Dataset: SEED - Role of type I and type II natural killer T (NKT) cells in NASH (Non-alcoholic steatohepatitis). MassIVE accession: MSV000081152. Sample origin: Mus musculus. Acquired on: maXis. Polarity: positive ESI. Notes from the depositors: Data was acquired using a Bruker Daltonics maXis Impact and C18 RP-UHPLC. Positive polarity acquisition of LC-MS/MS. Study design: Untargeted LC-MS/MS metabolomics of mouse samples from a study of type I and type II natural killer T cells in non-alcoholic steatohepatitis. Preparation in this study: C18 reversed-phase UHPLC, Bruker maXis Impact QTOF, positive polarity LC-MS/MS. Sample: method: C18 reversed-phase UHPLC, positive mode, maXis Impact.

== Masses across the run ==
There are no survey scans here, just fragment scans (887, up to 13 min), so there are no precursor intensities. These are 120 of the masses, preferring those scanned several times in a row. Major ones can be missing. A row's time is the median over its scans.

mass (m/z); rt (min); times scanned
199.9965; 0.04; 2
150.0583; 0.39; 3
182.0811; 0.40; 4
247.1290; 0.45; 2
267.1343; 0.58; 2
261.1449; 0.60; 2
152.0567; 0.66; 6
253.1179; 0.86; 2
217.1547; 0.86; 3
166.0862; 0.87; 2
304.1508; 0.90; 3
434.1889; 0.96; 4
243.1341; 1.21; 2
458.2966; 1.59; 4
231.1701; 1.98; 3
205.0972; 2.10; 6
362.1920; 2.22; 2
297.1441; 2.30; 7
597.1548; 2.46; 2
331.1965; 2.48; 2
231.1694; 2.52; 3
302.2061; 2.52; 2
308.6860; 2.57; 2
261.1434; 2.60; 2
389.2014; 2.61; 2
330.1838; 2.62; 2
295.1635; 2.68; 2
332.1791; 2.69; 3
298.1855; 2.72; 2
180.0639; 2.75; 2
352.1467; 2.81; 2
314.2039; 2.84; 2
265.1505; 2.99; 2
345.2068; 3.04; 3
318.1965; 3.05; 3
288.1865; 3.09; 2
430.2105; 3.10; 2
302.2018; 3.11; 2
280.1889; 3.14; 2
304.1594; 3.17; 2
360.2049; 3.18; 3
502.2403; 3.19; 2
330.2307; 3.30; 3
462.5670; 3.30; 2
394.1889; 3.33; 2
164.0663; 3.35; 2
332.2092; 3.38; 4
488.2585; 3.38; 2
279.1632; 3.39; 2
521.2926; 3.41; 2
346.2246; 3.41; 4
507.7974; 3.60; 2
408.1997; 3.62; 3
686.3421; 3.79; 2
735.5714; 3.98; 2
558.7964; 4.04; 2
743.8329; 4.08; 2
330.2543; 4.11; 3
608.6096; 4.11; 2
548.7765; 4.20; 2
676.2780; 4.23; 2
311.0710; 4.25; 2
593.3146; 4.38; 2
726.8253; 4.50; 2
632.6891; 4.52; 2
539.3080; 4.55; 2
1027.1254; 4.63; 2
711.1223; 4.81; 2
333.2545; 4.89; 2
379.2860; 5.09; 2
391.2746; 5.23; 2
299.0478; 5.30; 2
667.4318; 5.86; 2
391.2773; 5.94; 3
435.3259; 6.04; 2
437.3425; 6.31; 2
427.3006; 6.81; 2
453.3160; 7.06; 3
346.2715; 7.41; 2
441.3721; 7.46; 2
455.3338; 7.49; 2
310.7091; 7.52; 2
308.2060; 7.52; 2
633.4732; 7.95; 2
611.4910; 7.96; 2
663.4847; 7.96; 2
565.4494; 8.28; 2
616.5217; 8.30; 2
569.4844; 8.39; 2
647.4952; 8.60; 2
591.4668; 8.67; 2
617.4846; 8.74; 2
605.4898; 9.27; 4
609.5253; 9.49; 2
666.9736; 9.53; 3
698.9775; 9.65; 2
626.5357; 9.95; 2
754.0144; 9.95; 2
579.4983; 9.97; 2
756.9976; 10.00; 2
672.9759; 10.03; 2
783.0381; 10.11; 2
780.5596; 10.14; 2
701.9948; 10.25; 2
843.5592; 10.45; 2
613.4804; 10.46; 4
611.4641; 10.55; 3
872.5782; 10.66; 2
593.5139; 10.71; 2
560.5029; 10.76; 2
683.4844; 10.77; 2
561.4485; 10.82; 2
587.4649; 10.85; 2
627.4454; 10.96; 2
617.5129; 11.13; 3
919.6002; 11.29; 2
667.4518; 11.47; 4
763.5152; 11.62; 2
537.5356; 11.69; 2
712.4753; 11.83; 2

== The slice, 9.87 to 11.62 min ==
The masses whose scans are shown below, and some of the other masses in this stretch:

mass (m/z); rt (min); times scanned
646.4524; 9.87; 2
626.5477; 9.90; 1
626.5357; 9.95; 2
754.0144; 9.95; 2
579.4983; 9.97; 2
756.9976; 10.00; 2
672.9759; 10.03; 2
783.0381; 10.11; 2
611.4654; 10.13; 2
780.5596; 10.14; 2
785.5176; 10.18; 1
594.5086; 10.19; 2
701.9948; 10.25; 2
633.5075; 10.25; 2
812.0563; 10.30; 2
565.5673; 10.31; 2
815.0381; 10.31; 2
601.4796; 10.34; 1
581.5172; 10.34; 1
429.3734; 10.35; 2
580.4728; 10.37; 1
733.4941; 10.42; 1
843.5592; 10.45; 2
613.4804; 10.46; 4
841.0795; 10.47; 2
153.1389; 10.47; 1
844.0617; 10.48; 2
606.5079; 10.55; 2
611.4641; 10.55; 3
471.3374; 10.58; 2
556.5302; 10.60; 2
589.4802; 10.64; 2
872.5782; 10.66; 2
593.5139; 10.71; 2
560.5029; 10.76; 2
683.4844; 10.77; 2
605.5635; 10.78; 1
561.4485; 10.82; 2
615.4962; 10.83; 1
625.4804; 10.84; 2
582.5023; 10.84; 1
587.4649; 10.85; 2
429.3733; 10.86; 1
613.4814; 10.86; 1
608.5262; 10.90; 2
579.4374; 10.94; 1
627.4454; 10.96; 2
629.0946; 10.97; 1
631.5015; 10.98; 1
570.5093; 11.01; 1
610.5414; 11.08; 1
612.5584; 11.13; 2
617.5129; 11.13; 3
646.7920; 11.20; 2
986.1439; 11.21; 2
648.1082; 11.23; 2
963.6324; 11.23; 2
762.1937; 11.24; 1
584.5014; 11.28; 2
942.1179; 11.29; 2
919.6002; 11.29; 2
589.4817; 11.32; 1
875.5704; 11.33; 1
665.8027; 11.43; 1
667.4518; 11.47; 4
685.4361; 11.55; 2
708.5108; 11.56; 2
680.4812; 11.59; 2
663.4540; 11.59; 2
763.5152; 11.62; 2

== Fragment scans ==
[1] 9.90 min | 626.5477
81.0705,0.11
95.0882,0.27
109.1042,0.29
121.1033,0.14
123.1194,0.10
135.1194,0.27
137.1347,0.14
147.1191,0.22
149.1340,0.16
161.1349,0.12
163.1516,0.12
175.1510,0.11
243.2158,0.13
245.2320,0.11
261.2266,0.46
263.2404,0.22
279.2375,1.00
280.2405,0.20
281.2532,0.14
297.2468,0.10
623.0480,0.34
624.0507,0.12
By mass alone: 81.0705 C6H9+.

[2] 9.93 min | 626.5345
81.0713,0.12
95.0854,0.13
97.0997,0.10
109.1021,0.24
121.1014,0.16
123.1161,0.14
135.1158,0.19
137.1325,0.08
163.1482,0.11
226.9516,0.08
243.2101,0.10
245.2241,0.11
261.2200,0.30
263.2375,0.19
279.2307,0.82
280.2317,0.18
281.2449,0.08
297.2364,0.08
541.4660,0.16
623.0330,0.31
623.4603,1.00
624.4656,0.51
Best ion formula, uncertain: C37H72NO6+. The call may need more than this one scan.
Peaks:
- 81.0713 = C6H9+
- 95.0854 = C7H11+
- 97.0997 = C7H13+
- 109.1021 = C8H13+
- 121.1014 = C9H13+
- 123.1161 = C9H15+
- 135.1158 = C10H15+
- 137.1325 = C10H17+
- 163.1482 = C12H19+
- 243.2101 = C18H27+
- 245.2241 = C18H29+
- 261.2200 = C18H29O+
- 263.2375 = C18H31O+
- 279.2307 = C18H31O2+
- 281.2449 = C18H33O2+
- 541.4660 = C36H61O3+

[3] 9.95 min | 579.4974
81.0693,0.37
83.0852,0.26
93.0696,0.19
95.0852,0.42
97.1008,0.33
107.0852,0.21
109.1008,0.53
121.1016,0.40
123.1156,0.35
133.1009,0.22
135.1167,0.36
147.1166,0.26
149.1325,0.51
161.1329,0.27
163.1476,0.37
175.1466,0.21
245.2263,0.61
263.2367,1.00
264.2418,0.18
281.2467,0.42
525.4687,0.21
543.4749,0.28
Best ion formula, uncertain: C36H67O5+.
Possible structures for C36H66O5 [M+H]+ (probability):
- 16% CCCCCCC(O)CC=CCCCCCCCC(=O)OC(CC=CCCCCCCCC(=O)O)CCCCCC
- 7% CCCCCCC(O)CC=CCCCCCCCC(=O)OC(=O)CCCCCCCC=CCC(O)CCCCCC
- 5% CCCCCCC(CC=CCCCCCCCC(=O)O)OC(CC=CCCCCCCCC(=O)O)CCCCCC
- 3% 10-[(Z)-10-hydroxyoctadec-12-enoyl]oxyoctadec-12-enoic acid, CCCCCC=CCC(O)CCCCCCCCC(=O)OC(CC=CCCCCC)CCCCCCCCC(=O)O
- 69% other
Peaks:
- 81.0693 = C6H9+
- 83.0852 = C6H11+
- 93.0696 = C7H9+
- 95.0852 = C7H11+
- 97.1008 = C7H13+
- 107.0852 = C8H11+
- 109.1008 = C8H13+
- 121.1016 = C9H13+
- 123.1156 = C9H15+
- 133.1009 = C10H13+
- 135.1167 = C10H15+
- 147.1166 = C11H15+
- 149.1325 = C11H17+
- 161.1329 = C12H17+
- 163.1476 = C12H19+
- 175.1466 = C13H19+
- 245.2263 = C18H29+
- 263.2367 = C18H31O+
- 281.2467 = C18H33O2+
- 525.4687 = C36H61O2+ (3 H2O lost)
- 543.4749 = C36H63O3+ (2 H2O lost)

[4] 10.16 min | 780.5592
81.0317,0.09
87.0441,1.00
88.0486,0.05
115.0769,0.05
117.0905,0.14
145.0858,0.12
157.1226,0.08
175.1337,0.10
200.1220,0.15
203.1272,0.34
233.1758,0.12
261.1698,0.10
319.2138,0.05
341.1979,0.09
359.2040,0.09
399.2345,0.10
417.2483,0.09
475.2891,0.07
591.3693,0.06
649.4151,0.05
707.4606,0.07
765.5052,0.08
By mass alone: 115.0769 C6H11O2+, 87.0441 C4H7O2+.

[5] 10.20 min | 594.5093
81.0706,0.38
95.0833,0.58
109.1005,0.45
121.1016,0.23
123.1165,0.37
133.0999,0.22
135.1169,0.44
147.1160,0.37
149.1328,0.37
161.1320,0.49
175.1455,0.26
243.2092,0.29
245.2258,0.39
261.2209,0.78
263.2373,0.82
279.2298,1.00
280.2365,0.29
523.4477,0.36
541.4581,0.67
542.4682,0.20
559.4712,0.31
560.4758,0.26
C36H68NO5+; most likely C36H64O5 as [M+NH4]+. No structure assigned.
Peaks:
- 81.0706 = C6H9+
- 109.1005 = C8H13+
- 121.1016 = C9H13+
- 123.1165 = C9H15+
- 133.0999 = C10H13+
- 135.1169 = C10H15+
- 147.1160 = C11H15+
- 149.1328 = C11H17+
- 161.1320 = C12H17+
- 243.2092 = C18H27+
- 245.2258 = C18H29+
- 261.2209 = C18H29O+
- 263.2373 = C18H31O+
- 279.2298 = C18H31O2+
- 523.4477 = C36H59O2+
- 541.4581 = C36H61O3+ (2 H2O + NH3 lost)
- 559.4712 = C36H63O4+ (H2O + NH3 lost)

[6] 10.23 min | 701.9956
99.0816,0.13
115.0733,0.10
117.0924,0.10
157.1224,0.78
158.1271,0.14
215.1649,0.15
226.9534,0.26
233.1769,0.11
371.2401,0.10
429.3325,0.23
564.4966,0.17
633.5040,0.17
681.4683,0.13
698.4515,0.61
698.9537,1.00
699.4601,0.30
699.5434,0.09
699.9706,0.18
By mass alone: 117.0924 C6H13O2+, 99.0816 C6H11O+.

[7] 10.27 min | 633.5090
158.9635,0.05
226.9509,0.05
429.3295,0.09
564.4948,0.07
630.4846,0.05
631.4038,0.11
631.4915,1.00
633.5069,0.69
Best ion formula, uncertain: C37H70NaO6+.

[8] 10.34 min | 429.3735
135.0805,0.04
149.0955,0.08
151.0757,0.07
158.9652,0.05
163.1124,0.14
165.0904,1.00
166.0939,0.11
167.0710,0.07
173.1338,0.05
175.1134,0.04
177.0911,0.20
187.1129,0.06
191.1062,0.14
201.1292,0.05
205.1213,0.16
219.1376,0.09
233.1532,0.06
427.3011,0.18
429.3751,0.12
C29H49O2+; most likely C29H48O2 as [M+H]+. No structure assigned.
Peaks:
- 135.0805 = C9H11O+
- 149.0955 = C10H13O+
- 151.0757 = C9H11O2+
- 163.1124 = C11H15O+
- 165.0904 = C10H13O2+
- 173.1338 = C13H17+
- 177.0911 = C11H13O2+
- 187.1129 = C13H15O+
- 191.1062 = C12H15O2+
- 201.1292 = C14H17O+
- 205.1213 = C13H17O2+
- 219.1376 = C14H19O2+
- 233.1532 = C15H21O2+
- 429.3751 = C29H49O2+ precursor

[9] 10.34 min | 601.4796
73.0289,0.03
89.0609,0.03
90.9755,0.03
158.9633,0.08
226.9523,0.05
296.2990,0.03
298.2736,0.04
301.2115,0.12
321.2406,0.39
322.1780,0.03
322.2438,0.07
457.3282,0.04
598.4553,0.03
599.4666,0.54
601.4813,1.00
By mass alone: 89.0609 C4H9O2+, 73.0289 C3H5O2+. Candidate ion formulas, none certain: C33H65N2O7+ 0.11.

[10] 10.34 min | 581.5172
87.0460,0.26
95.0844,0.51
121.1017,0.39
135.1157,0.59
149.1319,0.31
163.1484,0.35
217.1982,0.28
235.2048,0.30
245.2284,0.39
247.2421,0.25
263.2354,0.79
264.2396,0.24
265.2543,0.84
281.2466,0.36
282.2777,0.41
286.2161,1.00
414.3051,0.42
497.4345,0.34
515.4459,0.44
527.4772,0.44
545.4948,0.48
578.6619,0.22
Precursor loses 2 H2O to 545.4948. By mass alone: 163.1484 C12H19+, 121.1017 C9H13+. Candidate ion formulas, none certain: C36H69O5+ 0.27.

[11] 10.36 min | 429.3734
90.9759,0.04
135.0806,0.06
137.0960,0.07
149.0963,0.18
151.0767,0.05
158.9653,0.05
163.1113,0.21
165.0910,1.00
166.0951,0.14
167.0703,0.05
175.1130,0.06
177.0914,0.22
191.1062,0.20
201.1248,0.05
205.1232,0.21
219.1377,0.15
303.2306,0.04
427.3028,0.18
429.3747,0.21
C29H49O2+; most likely C29H48O2 as [M+H]+. No structure assigned. Likely class: Prenol lipids.
Peaks:
- 135.0806 = C9H11O+
- 137.0960 = C9H13O+
- 149.0963 = C10H13O+
- 151.0767 = C9H11O2+
- 163.1113 = C11H15O+
- 165.0910 = C10H13O2+
- 175.1130 = C12H15O+
- 177.0914 = C11H13O2+
- 191.1062 = C12H15O2+
- 205.1232 = C13H17O2+
- 219.1377 = C14H19O2+
- 303.2306 = C20H31O2+
- 429.3747 = C29H49O2+ precursor

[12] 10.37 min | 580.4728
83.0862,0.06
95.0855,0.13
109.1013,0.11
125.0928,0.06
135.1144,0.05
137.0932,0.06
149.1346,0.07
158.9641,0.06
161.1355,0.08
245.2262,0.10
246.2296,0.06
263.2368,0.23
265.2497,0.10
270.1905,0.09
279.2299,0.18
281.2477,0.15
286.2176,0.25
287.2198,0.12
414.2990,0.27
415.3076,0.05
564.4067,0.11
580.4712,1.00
By mass alone: 109.1013 C8H13+, 83.0862 C6H11+.

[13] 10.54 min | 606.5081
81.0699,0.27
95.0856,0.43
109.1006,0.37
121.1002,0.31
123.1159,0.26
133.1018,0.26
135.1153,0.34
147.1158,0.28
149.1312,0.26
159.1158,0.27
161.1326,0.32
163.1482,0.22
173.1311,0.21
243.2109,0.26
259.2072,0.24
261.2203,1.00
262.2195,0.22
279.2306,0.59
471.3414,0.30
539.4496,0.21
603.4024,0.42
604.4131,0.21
Best ion formula, uncertain: C37H68NO5+.
Peaks:
- 81.0699 = C6H9+
- 95.0856 = C7H11+
- 109.1006 = C8H13+
- 121.1002 = C9H13+
- 123.1159 = C9H15+
- 133.1018 = C10H13+
- 135.1153 = C10H15+
- 147.1158 = C11H15+
- 149.1312 = C11H17+
- 159.1158 = C12H15+
- 161.1326 = C12H17+
- 163.1482 = C12H19+
- 173.1311 = C13H17+
- 243.2109 = C18H27+
- 259.2072 = C18H27O+
- 261.2203 = C18H29O+
- 279.2306 = C18H31O2+
- 539.4496 = C36H59O3+

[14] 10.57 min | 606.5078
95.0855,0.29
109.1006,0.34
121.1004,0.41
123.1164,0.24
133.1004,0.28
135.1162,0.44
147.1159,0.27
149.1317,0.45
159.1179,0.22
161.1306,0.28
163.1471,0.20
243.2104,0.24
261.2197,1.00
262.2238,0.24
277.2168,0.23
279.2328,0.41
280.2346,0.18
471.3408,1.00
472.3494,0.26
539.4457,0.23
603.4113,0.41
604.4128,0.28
Best ion formula, uncertain: C37H68NO5+.
Peaks:
- 95.0855 = C7H11+
- 109.1006 = C8H13+
- 121.1004 = C9H13+
- 123.1164 = C9H15+
- 133.1004 = C10H13+
- 135.1162 = C10H15+
- 147.1159 = C11H15+
- 149.1317 = C11H17+
- 159.1179 = C12H15+
- 161.1306 = C12H17+
- 163.1471 = C12H19+
- 243.2104 = C18H27+
- 261.2197 = C18H29O+
- 277.2168 = C18H29O2+
- 279.2328 = C18H31O2+
- 539.4457 = C36H59O3+

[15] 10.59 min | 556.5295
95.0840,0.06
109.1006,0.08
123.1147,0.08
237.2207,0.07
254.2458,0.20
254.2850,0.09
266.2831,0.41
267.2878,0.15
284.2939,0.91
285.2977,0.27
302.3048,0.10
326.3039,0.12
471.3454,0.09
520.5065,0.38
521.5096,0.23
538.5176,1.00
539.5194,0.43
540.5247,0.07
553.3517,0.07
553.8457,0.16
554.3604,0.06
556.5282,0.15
Likely the lipid Cer 34:0;O3 (C34H69NO4, [M+H]+).
Peaks:
- 95.0840 = C7H11+
- 109.1006 = C8H13+
- 237.2207 = C16H29O+
- 254.2458 = C16H32NO+
- 254.2850 = C17H36N+
- 266.2831 = C18H36N+
- 284.2939 = C18H38NO+
- 302.3048 = C18H40NO2+
- 326.3039 = C20H40NO2+
- 520.5065 = C34H66NO2+ (2 H2O lost)
- 538.5176 = C34H68NO3+ (H2O lost)
- 556.5282 = C34H70NO4+ precursor

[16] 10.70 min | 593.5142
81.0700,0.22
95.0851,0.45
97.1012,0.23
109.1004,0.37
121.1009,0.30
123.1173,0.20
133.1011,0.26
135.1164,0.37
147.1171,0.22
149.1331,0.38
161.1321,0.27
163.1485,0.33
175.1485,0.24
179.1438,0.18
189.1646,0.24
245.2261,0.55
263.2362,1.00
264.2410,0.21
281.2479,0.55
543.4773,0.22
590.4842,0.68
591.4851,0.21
C37H69O5+; most likely C37H68O5 as [M+H]+. No structure assigned.
Possible structures for C37H68O5 [M+H]+ (probability):
- 23% CCCCCCC(O)CC=CCCCCCCCC(=O)OC(CC=CCCCCCCCC(=O)OC)CCCCCC
- 3% COC(=O)CCCCCCCC=CCCCCCCCCOC(=O)CCCCCCCC=CCCCCCCCCO (in silico)
- 3% CCCCCCC=CCOC(=O)C(C)CCCCCCC(O)CCCCCCC(C)C(=O)OCC=CCCCCCC
- 71% other
Peaks:
- 81.0700 = C6H9+
- 95.0851 = C7H11+
- 97.1012 = C7H13+
- 109.1004 = C8H13+
- 121.1009 = C9H13+
- 123.1173 = C9H15+
- 133.1011 = C10H13+
- 135.1164 = C10H15+
- 147.1171 = C11H15+
- 149.1331 = C11H17+
- 161.1321 = C12H17+
- 163.1485 = C12H19+
- 175.1485 = C13H19+
- 179.1438 = C12H19O+
- 189.1646 = C14H21+
- 245.2261 = C18H29+
- 263.2362 = C18H31O+
- 281.2479 = C18H33O2+
- 543.4773 = C36H63O3+

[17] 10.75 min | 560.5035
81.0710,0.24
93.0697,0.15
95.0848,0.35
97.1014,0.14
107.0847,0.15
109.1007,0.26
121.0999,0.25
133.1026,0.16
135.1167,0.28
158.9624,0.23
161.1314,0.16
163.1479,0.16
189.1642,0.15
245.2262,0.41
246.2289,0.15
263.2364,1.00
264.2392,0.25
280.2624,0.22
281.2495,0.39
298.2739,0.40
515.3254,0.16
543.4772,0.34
Best ion formula, uncertain: C36H66NO3+. The call may need more than this one scan.
Peaks:
- 81.0710 = C6H9+
- 93.0697 = C7H9+
- 95.0848 = C7H11+
- 97.1014 = C7H13+
- 107.0847 = C8H11+
- 109.1007 = C8H13+
- 121.0999 = C9H13+
- 133.1026 = C10H13+
- 135.1167 = C10H15+
- 161.1314 = C12H17+
- 163.1479 = C12H19+
- 189.1642 = C14H21+
- 245.2262 = C18H29+
- 263.2364 = C18H31O+
- 280.2624 = C18H34NO+
- 281.2495 = C18H33O2+
- 298.2739 = C18H36NO2+
- 543.4772 = C36H63O3+ (NH3 lost)

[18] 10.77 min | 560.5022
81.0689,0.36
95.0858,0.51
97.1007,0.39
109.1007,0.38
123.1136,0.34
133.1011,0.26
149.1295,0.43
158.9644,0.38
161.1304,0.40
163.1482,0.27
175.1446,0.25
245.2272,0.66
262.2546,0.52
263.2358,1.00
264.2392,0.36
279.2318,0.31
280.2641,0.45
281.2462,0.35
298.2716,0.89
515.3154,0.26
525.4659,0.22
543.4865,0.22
Best ion formula, uncertain: C36H66NO3+. The call may need more than this one scan.
Peaks:
- 81.0689 = C6H9+
- 95.0858 = C7H11+
- 97.1007 = C7H13+
- 109.1007 = C8H13+
- 133.1011 = C10H13+
- 163.1482 = C12H19+
- 245.2272 = C18H29+
- 262.2546 = C18H32N+
- 263.2358 = C18H31O+
- 279.2318 = C18H31O2+
- 280.2641 = C18H34NO+
- 281.2462 = C18H33O2+
- 298.2716 = C18H36NO2+
- 525.4659 = C36H61O2+ (H2O + NH3 lost)

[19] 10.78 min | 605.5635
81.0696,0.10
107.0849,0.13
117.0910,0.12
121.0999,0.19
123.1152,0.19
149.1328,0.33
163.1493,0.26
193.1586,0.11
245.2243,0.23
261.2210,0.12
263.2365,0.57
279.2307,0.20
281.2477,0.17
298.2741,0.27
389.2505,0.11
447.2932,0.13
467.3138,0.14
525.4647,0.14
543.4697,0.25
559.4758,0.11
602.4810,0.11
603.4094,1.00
By mass alone: 163.1493 C12H19+, 149.1328 C11H17+.

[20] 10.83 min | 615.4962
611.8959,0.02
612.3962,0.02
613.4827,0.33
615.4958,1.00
Candidate ion formulas, none certain: C39H67O5+ 0.20.

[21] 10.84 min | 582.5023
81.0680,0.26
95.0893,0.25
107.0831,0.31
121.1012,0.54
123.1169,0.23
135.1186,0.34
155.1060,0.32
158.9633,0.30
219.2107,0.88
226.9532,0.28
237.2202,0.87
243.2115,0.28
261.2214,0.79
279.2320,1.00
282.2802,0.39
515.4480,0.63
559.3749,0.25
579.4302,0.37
By mass alone: 123.1169 C9H15+, 121.1012 C9H13+.

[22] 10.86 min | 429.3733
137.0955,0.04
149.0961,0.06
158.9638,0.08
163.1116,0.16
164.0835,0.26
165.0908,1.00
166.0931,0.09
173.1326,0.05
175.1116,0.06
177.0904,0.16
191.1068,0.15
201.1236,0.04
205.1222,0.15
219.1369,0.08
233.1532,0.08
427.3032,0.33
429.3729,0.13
C29H49O2+; most likely C29H48O2 as [M+H]+. No structure assigned.
Peaks:
- 137.0955 = C9H13O+
- 149.0961 = C10H13O+
- 163.1116 = C11H15O+
- 165.0908 = C10H13O2+
- 173.1326 = C13H17+
- 175.1116 = C12H15O+
- 177.0904 = C11H13O2+
- 191.1068 = C12H15O2+
- 205.1222 = C13H17O2+
- 219.1369 = C14H19O2+
- 233.1532 = C15H21O2+
- 429.3729 = C29H49O2+ precursor

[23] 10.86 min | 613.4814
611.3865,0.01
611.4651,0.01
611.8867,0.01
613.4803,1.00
Composition C37H66NaO5+; not identified further. This ion alone may not settle the call.

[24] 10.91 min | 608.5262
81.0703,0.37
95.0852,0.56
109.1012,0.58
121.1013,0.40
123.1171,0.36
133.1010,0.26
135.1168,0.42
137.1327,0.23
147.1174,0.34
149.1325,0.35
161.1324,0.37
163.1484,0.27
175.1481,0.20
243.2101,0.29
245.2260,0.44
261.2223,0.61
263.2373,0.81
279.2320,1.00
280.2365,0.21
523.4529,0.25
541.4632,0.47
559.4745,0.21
C37H70NO5+; most likely C37H66O5 as [M+NH4]+. No structure assigned.
Peaks:
- 81.0703 = C6H9+
- 95.0852 = C7H11+
- 109.1012 = C8H13+
- 121.1013 = C9H13+
- 123.1171 = C9H15+
- 133.1010 = C10H13+
- 135.1168 = C10H15+
- 137.1327 = C10H17+
- 147.1174 = C11H15+
- 149.1325 = C11H17+
- 161.1324 = C12H17+
- 163.1484 = C12H19+
- 175.1481 = C13H19+
- 243.2101 = C18H27+
- 245.2260 = C18H29+
- 261.2223 = C18H29O+
- 263.2373 = C18H31O+
- 279.2320 = C18H31O2+
- 523.4529 = C36H59O2+
- 541.4632 = C36H61O3+
- 559.4745 = C36H63O4+

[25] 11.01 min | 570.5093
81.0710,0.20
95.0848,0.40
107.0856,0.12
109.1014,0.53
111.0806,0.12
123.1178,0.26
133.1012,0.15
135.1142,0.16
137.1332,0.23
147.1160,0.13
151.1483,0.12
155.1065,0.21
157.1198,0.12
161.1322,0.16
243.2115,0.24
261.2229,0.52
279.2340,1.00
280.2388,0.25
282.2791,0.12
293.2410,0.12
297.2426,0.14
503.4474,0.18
Candidate ion formulas, none certain: C34H68NO5+ 0.77. If right, neutral C34H64O5, [M+NH4]+. Assuming C34H68NO5+: assigned ions: 503.4474 C33H59O3+, 297.2426 C18H33O3+, 282.2791 C18H36NO+, 279.2340 C18H31O2+, 261.2229 C18H29O+, 243.2115 C18H27+, 161.1322 C12H17+, 155.1065 C9H15O2+, 151.1483 C11H19+, 147.1160 C11H15+, 137.1332 C10H17+, 133.1012 C10H13+, 123.1178 C9H15+, 111.0806 C7H11O+, 109.1014 C8H13+, 107.0856 C8H11+, 95.0848 C7H11+, 81.0710 C6H9+.

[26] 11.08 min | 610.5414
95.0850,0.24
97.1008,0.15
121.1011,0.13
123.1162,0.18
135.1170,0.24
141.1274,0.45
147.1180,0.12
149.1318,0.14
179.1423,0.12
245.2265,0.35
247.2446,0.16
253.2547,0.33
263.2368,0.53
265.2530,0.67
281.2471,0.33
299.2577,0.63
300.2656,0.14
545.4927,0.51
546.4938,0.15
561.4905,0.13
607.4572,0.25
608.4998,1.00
By mass alone: 135.1170 C10H15+, 97.1008 C7H13+.

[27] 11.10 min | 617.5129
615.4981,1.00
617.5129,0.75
Best ion formula, uncertain: C37H70NaO5+. This ion alone may not settle the call.

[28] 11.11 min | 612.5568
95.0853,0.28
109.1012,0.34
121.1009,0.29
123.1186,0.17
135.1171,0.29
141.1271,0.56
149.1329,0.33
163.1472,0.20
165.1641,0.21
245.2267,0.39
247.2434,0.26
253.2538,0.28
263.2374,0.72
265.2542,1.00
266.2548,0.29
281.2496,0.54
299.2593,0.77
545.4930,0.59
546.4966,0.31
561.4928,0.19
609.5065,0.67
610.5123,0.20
C37H74NO5+; most likely C37H70O5 as [M+NH4]+. No structure assigned.
Peaks:
- 95.0853 = C7H11+
- 109.1012 = C8H13+
- 121.1009 = C9H13+
- 135.1171 = C10H15+
- 141.1271 = C9H17O+
- 149.1329 = C11H17+
- 163.1472 = C12H19+
- 165.1641 = C12H21+
- 245.2267 = C18H29+
- 247.2434 = C18H31+
- 253.2538 = C17H33O+
- 263.2374 = C18H31O+
- 265.2542 = C18H33O+
- 281.2496 = C18H33O2+
- 299.2593 = C18H35O3+
- 545.4930 = C36H65O3+

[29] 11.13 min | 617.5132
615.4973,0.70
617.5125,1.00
Appears at about the same time as scan 28, and the two masses fit one molecule, C37H70O5, as [M+NH4]+ there and [M+Na]+ here. That would make the ion C37H70NaO5+.

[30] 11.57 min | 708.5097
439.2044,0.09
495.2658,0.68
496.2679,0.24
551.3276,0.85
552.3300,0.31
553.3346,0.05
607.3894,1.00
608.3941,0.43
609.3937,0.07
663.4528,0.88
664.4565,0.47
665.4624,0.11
Precursor loses C2H7N to 663.4528. Candidate ion formulas, none certain: C37H75NO9P+ 0.08.

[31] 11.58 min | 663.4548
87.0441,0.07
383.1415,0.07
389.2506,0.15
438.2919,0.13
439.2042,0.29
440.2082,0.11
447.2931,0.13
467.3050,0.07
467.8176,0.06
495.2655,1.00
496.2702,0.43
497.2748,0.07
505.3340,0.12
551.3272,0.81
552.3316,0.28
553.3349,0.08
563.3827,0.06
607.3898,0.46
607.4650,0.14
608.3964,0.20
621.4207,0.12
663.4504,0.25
Formula C42H63O4P, ion [M+H]+. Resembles Tris(2,4-di-tert-butylphenyl)phosphate (CC(C)(C)c1ccc(OP(=O)(Oc2ccc(C(C)(C)C)cc2C(C)(C)C)Oc2ccc(C(C)(C)C)cc2C(C)(C)C)c(C(C)(C)C)c1) but not peak for peak; possibly an isomer.
Peaks:
- 383.1415 = C22H24O4P+
- 439.2042 = C26H32O4P+
- 495.2655 = C30H40O4P+
- 551.3272 = C34H48O4P+
- 607.3898 = C38H56O4P+ (C4H8 lost)
- 663.4504 = C42H64O4P+ precursor

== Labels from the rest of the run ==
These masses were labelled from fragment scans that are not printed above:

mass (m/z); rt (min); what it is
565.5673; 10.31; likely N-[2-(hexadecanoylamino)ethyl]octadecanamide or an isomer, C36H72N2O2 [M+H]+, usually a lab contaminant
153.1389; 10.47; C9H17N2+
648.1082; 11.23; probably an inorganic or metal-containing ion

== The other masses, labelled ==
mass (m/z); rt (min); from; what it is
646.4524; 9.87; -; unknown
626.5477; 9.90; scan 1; unknown
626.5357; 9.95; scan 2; tentatively C37H72NO6+
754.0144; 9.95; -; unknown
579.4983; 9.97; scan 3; tentatively C36H67O5+
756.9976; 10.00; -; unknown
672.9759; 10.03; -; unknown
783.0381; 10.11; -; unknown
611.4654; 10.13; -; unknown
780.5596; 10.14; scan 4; unknown
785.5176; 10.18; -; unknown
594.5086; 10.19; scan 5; probably C36H64O5 [M+NH4]+
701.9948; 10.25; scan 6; unknown
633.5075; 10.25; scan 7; tentatively C37H70NaO6+
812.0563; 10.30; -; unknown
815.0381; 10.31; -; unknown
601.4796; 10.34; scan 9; unknown
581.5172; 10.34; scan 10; unknown
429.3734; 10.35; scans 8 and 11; probably C29H48O2 [M+H]+
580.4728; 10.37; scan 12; unknown
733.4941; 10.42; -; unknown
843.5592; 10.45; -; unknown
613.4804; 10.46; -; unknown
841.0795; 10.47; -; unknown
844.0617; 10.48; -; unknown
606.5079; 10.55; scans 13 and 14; tentatively C37H68NO5+
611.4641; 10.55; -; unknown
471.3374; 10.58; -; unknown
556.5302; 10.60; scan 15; likely Cer 34:0;O3, C34H69NO4 [M+H]+
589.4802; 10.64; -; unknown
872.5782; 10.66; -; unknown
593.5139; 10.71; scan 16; probably C37H68O5 [M+H]+
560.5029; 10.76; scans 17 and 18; tentatively C36H66NO3+
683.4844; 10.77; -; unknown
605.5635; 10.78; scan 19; unknown
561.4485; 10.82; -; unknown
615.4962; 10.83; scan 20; unknown
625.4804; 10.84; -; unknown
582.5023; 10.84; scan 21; unknown
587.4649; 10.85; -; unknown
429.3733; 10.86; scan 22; probably C29H48O2 [M+H]+
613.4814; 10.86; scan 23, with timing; probably [M+Na]+ of the molecule that gives 608.5262 (C37H66O5)
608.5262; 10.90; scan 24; probably C37H66O5 [M+NH4]+
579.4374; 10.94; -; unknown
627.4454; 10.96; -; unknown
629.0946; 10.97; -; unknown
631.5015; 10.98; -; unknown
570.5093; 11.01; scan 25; unknown
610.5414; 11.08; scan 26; unknown
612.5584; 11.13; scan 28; probably C37H70O5 [M+NH4]+
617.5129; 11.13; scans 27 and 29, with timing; probably [M+Na]+ of the molecule that gives 612.5584 (C37H70O5)
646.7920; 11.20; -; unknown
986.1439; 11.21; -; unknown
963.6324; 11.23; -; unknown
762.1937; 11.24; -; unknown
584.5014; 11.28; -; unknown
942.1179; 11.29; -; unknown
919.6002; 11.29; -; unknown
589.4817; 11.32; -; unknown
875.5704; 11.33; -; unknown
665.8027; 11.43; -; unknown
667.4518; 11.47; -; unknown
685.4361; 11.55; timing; probably [M+Na]+ of the molecule that gives 663.4540 (tentatively Tris(2,4-di-tert-butylphenyl)phosphate or an isomer), usually a lab contaminant
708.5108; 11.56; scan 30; unknown
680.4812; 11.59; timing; probably [M+NH4]+ of the molecule that gives 663.4540 (tentatively Tris(2,4-di-tert-butylphenyl)phosphate or an isomer), usually a lab contaminant
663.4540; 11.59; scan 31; tentatively Tris(2,4-di-tert-butylphenyl)phosphate or an isomer, C42H63O4P [M+H]+, usually a lab contaminant
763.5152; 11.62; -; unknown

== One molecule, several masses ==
- At 10.90 min, 2 masses probably come from one molecule, C37H66O5: 608.5262 [M+NH4]+ and 613.4814 [M+Na]+.
- At 11.13 min, 2 masses probably come from one molecule, C37H70O5: 612.5584 [M+NH4]+ and 617.5129 [M+Na]+.
- At 11.59 min, 3 masses probably come from one molecule, tentatively Tris(2,4-di-tert-butylphenyl)phosphate or an isomer (C42H63O4P), usually a lab contaminant: 663.4540 [M+H]+, 685.4361 [M+Na]+ and 680.4812 [M+NH4]+.